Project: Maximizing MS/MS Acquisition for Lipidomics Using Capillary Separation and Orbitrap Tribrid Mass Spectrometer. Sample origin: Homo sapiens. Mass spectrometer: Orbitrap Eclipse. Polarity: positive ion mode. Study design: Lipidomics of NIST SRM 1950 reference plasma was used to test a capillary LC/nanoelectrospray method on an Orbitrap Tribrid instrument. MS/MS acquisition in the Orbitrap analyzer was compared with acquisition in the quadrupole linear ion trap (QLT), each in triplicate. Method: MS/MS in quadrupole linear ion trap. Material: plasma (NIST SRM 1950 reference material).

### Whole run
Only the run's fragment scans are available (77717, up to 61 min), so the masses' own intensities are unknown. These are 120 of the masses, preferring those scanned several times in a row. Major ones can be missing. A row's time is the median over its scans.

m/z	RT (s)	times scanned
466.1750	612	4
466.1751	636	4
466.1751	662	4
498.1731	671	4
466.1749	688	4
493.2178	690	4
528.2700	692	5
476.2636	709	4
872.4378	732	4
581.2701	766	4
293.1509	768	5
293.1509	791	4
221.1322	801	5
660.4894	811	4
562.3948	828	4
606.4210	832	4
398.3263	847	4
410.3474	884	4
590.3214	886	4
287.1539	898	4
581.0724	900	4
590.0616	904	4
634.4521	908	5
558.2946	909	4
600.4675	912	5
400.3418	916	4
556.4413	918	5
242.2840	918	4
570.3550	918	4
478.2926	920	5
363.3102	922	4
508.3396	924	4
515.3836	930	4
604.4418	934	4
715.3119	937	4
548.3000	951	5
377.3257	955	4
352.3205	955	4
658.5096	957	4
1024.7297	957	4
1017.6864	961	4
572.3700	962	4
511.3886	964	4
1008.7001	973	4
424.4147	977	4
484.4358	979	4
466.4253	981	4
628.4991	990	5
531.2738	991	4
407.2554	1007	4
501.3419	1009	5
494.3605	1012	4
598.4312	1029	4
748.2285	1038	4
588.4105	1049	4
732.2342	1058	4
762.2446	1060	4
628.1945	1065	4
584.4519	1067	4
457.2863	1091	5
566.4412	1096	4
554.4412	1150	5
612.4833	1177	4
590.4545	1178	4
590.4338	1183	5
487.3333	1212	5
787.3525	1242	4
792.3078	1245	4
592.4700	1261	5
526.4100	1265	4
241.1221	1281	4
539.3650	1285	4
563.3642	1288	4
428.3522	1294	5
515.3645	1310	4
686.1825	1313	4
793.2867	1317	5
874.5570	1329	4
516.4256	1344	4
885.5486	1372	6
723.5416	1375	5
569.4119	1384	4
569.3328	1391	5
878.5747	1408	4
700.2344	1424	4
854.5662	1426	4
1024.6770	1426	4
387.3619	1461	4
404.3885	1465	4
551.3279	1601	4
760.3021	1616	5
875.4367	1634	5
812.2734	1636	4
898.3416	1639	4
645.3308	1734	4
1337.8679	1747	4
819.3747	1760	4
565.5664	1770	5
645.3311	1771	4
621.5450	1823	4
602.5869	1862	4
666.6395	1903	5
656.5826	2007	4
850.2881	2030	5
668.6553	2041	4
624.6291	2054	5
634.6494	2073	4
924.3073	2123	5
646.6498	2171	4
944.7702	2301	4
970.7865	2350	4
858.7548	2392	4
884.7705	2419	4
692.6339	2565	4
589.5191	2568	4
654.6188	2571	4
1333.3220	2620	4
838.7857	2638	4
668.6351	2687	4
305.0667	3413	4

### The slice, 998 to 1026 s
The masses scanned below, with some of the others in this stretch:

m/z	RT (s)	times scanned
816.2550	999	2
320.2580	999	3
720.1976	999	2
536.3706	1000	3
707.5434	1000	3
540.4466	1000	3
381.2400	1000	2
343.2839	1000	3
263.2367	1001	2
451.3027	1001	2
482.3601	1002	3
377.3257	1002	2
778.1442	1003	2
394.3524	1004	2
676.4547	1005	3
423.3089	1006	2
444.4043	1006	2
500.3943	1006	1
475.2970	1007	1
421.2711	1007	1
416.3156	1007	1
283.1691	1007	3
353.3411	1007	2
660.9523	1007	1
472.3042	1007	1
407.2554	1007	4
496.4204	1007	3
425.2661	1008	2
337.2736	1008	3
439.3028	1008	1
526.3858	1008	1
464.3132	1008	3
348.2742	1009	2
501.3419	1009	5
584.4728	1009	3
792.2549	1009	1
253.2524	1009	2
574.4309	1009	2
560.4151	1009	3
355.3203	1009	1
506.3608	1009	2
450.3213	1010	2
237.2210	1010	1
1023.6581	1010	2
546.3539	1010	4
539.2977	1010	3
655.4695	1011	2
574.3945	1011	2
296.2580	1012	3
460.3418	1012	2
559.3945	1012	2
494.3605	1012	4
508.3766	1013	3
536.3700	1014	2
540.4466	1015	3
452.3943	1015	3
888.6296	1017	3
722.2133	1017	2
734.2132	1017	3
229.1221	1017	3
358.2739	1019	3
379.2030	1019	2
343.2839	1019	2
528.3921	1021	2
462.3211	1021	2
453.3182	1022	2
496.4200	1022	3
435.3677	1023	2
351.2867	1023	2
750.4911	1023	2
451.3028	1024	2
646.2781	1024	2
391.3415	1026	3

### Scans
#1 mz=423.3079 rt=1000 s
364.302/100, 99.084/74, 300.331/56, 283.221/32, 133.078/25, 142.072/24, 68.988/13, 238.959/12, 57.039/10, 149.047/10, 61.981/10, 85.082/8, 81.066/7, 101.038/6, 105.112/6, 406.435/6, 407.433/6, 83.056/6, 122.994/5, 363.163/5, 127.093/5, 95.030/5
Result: Ion formula C23H44NaO5+; adduct and structure open. This scan alone may not settle the call. Much of the strong signal is not assigned to this ion.

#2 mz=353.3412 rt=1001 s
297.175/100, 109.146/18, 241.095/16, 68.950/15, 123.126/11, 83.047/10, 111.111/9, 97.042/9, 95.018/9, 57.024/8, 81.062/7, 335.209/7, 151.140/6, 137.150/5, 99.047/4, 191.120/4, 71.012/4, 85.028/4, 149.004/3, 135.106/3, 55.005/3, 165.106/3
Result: Ion formula C23H45O2+; adduct and structure open. This scan alone may not settle the call. Much of the strong signal is not assigned to this ion.

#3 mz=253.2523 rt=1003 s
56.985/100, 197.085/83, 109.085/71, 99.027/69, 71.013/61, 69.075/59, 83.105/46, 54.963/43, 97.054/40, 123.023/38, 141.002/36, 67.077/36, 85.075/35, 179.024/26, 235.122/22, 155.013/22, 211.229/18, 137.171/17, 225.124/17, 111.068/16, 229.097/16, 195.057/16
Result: Unassigned.

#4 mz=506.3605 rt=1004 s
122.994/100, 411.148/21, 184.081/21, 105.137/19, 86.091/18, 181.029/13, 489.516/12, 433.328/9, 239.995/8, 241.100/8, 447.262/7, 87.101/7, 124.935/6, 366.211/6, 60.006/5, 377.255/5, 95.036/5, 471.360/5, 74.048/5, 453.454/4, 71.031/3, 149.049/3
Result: Best ion formula, uncertain: C26H53NO6P+. (p = 0.85) Likely class: Glycerophospholipids.

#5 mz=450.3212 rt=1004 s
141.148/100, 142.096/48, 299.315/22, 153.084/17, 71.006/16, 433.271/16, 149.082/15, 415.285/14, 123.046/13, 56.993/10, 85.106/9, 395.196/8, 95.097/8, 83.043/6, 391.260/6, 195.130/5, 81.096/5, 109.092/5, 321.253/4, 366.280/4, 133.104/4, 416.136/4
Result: Best ion formula, uncertain: C26H44NO5+. Much of the strong signal is not assigned to this ion.

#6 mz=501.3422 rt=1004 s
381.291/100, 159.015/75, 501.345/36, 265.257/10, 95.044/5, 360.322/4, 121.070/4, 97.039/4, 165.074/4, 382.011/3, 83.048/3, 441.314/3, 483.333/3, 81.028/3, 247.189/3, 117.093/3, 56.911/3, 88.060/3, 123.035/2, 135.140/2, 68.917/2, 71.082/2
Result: Ion formula C27H49O8+; adduct and structure open. This scan alone may not settle the call.

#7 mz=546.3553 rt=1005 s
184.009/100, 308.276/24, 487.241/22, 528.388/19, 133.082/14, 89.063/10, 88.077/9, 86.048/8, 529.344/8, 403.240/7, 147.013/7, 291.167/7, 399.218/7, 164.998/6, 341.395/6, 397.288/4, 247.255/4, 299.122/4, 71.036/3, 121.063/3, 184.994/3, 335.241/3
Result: Best ion formula, uncertain: C28H53NO7P+. This scan alone may not settle the call.

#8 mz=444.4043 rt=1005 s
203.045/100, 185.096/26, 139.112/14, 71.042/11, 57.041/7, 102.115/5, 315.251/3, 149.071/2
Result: Ion formula C26H54NO4+; adduct and structure open. This scan alone may not settle the call. Much of the strong signal is not assigned to this ion.

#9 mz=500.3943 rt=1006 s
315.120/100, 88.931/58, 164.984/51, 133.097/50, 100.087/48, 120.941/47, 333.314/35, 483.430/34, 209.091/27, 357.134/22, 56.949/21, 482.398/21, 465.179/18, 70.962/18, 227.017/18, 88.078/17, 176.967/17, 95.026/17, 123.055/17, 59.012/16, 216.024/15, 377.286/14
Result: Not annotated.

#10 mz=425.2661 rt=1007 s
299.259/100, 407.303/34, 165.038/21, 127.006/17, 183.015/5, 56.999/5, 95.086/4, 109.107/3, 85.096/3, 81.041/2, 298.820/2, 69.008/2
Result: Ion formula C20H42O7P+; adduct and structure open. This scan alone may not settle the call.

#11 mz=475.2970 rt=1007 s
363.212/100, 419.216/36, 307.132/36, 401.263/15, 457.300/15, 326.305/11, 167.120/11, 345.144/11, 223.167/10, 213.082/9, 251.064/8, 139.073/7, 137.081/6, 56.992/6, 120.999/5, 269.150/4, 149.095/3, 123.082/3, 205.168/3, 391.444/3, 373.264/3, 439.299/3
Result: Best ion formula, uncertain: C28H44O4P+. This scan alone may not settle the call. Much of the strong signal is not assigned to this ion.

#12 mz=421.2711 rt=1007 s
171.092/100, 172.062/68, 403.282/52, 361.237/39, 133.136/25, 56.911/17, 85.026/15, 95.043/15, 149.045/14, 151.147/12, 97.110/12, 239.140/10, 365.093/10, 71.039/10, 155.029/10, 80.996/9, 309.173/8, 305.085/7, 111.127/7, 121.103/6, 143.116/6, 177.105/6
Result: Best ion formula, uncertain: C26H38NaO3+. This ion alone may not settle the call.

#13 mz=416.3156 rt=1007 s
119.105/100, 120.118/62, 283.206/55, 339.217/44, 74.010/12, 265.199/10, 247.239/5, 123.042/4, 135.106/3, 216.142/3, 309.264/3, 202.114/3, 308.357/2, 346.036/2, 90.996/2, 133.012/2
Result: Best ion formula, uncertain: C26H42NO3+. Much of the strong signal is not assigned to this ion.

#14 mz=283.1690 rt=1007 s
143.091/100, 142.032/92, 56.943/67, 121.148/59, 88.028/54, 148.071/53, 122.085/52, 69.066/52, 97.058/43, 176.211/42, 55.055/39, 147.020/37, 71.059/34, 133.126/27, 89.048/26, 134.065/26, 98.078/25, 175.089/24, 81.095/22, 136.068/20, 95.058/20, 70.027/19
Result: Unassigned.

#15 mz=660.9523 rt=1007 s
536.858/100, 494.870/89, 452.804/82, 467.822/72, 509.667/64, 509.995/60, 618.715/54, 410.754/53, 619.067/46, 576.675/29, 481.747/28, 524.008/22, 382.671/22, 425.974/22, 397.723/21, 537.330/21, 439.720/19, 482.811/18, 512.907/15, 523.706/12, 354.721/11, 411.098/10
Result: Reads as inorganic or metal-containing ion. (p = 0.65)

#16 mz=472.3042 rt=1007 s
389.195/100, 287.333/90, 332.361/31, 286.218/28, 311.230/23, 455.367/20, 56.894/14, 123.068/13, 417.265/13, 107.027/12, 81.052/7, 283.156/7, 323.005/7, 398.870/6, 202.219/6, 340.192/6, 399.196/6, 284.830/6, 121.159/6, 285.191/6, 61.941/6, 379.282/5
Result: Best ion formula, uncertain: C26H43NNaO5+. This ion alone may not settle the call. Much of the strong signal is not assigned to this ion.

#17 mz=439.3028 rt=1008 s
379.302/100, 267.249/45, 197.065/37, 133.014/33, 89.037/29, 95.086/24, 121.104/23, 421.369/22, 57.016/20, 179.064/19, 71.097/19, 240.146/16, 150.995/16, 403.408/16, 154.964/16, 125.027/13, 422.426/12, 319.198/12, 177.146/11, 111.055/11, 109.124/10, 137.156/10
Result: Unassigned.

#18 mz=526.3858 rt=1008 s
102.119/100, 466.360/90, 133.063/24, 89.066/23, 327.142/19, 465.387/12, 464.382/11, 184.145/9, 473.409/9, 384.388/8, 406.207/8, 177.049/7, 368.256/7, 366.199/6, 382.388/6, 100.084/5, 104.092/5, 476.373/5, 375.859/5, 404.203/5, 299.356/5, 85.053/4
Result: Best ion formula, uncertain: C26H57NO7P+. This ion alone may not settle the call.

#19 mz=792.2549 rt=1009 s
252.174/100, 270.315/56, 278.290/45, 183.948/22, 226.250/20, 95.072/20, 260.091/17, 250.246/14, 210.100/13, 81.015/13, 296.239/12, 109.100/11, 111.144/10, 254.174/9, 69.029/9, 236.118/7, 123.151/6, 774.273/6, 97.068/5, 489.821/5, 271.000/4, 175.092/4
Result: Best ion formula, uncertain: C33H46NO21+.

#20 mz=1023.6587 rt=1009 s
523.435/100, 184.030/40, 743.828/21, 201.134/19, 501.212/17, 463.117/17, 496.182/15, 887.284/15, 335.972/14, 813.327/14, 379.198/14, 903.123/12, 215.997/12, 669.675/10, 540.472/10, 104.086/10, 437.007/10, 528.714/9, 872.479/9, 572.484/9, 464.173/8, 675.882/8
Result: Best ion formula, uncertain: C54H96NaO16+. This ion alone may not settle the call. Much of the strong signal is not assigned to this ion.

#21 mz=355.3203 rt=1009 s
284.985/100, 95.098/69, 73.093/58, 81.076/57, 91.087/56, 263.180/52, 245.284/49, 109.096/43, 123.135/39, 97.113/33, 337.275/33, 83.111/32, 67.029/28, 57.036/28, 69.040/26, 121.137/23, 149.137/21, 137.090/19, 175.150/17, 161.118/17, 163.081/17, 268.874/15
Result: Best ion formula, uncertain: C22H43O3+. Possibly formed in the source. Much of the strong signal is not assigned to this ion.

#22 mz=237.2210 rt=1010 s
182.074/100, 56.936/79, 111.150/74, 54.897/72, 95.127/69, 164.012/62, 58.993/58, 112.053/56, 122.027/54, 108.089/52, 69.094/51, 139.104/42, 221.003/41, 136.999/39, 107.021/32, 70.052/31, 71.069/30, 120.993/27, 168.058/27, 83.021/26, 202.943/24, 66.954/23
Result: Best ion formula, uncertain: C16H29O+. This scan alone may not settle the call. Much of the strong signal is not assigned to this ion.

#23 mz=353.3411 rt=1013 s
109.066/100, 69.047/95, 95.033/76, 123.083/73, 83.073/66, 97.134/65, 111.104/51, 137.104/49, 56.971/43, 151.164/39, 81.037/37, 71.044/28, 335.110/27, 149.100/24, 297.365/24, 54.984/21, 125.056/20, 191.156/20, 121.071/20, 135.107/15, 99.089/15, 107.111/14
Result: Ion formula C23H45O2+; adduct and structure open. This scan alone may not settle the call. Much of the strong signal is not assigned to this ion.

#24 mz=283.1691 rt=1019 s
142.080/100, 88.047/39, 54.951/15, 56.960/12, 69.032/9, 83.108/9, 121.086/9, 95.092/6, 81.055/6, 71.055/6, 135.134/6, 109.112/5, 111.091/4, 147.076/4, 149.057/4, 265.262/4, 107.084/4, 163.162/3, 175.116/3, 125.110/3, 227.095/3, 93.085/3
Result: Best ion formula, uncertain: C19H23O2+. Possibly formed in the source. Much of the strong signal is not assigned to this ion.

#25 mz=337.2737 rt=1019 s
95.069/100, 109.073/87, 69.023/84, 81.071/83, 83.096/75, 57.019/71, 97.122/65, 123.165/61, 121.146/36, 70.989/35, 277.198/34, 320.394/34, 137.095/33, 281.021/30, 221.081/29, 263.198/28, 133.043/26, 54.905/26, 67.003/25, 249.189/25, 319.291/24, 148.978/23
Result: Best ion formula, uncertain: C21H37O3+. Much of the strong signal is not assigned to this ion.

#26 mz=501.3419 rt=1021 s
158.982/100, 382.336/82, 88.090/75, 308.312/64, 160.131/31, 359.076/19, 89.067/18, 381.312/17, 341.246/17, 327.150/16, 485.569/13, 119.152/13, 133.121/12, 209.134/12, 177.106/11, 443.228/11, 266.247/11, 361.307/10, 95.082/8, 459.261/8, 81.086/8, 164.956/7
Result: Ion formula C27H49O8+; adduct and structure open. This scan alone may not settle the call. Much of the strong signal is not assigned to this ion.

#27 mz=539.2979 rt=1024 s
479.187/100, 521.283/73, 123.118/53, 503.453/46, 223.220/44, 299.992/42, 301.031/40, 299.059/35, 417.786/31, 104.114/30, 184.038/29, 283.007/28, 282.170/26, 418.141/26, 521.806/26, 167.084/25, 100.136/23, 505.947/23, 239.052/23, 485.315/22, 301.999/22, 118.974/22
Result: Best ion formula, uncertain: C30H44NaO7+.

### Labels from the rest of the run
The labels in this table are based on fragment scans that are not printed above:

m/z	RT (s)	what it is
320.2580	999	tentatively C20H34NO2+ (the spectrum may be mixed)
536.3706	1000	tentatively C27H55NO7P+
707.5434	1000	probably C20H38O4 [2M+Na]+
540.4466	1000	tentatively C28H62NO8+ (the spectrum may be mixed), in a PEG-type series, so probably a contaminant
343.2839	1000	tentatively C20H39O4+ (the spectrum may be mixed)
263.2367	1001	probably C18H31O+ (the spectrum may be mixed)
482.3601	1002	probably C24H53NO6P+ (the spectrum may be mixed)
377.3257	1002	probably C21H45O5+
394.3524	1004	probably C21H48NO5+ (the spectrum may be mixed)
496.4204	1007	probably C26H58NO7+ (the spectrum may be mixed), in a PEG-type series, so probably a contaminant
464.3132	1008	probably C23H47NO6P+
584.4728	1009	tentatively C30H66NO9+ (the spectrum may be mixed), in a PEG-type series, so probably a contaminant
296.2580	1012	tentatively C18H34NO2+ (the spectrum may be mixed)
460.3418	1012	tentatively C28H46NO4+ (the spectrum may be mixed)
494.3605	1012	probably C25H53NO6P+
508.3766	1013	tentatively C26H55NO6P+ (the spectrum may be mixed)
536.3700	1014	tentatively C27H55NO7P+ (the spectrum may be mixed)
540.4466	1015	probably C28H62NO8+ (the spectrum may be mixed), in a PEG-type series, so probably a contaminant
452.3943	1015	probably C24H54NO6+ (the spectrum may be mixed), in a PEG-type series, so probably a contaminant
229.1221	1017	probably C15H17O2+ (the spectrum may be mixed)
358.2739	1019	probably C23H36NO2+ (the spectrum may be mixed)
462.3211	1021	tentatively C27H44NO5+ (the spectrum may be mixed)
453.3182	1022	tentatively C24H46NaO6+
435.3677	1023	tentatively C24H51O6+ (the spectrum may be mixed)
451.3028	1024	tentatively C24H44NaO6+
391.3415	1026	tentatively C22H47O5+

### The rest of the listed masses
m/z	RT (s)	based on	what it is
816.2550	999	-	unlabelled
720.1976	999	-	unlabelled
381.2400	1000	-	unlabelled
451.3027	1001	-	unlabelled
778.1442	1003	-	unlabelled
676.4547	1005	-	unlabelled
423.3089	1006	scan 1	probably C23H44NaO5+ (the spectrum may be mixed)
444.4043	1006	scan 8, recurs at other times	probably C26H54NO4+ (the spectrum may be mixed) (perhaps background, or a peak's tail)
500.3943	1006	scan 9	unlabelled
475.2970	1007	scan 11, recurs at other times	tentatively C28H44O4P+ (the spectrum may be mixed) (perhaps background, or a peak's tail)
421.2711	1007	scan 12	tentatively C26H38NaO3+
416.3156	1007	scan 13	tentatively C26H42NO3+ (the spectrum may be mixed)
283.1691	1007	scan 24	tentatively C19H23O2+ (the spectrum may be mixed)
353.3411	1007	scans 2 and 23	probably C23H45O2+ (the spectrum may be mixed)
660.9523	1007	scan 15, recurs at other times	probably an inorganic or metal-containing ion (perhaps background, or a peak's tail)
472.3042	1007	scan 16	tentatively C26H43NNaO5+ (the spectrum may be mixed)
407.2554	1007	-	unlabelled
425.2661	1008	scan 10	probably C20H42O7P+
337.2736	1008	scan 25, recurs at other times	tentatively C21H37O3+ (the spectrum may be mixed) (perhaps background, or a peak's tail)
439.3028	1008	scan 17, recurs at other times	unlabelled (perhaps background, or a peak's tail)
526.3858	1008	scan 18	tentatively C26H57NO7P+
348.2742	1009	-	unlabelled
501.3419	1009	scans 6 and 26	probably C27H49O8+
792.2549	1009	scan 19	tentatively C33H46NO21+
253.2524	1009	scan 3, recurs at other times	unlabelled (perhaps background, or a peak's tail)
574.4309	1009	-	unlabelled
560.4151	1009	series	likely a PEG-type polymer or detergent, in a series with steps of C2H4O
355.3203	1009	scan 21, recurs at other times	tentatively C22H43O3+ (the spectrum may be mixed) (perhaps background, or a peak's tail)
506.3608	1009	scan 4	tentatively C26H53NO6P+
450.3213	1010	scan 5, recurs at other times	tentatively C26H44NO5+ (the spectrum may be mixed) (perhaps background, or a peak's tail)
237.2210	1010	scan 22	tentatively C16H29O+ (the spectrum may be mixed)
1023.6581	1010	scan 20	tentatively C54H96NaO16+ (the spectrum may be mixed)
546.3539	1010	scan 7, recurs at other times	tentatively C28H53NO7P+ (perhaps background, or a peak's tail)
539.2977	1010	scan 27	tentatively C30H44NaO7+
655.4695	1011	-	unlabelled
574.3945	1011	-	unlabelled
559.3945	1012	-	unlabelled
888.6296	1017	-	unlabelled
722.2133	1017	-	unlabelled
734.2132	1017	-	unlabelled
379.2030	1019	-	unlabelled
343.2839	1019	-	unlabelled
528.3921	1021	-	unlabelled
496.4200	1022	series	likely a PEG-type polymer or detergent, in a series with steps of C2H4O
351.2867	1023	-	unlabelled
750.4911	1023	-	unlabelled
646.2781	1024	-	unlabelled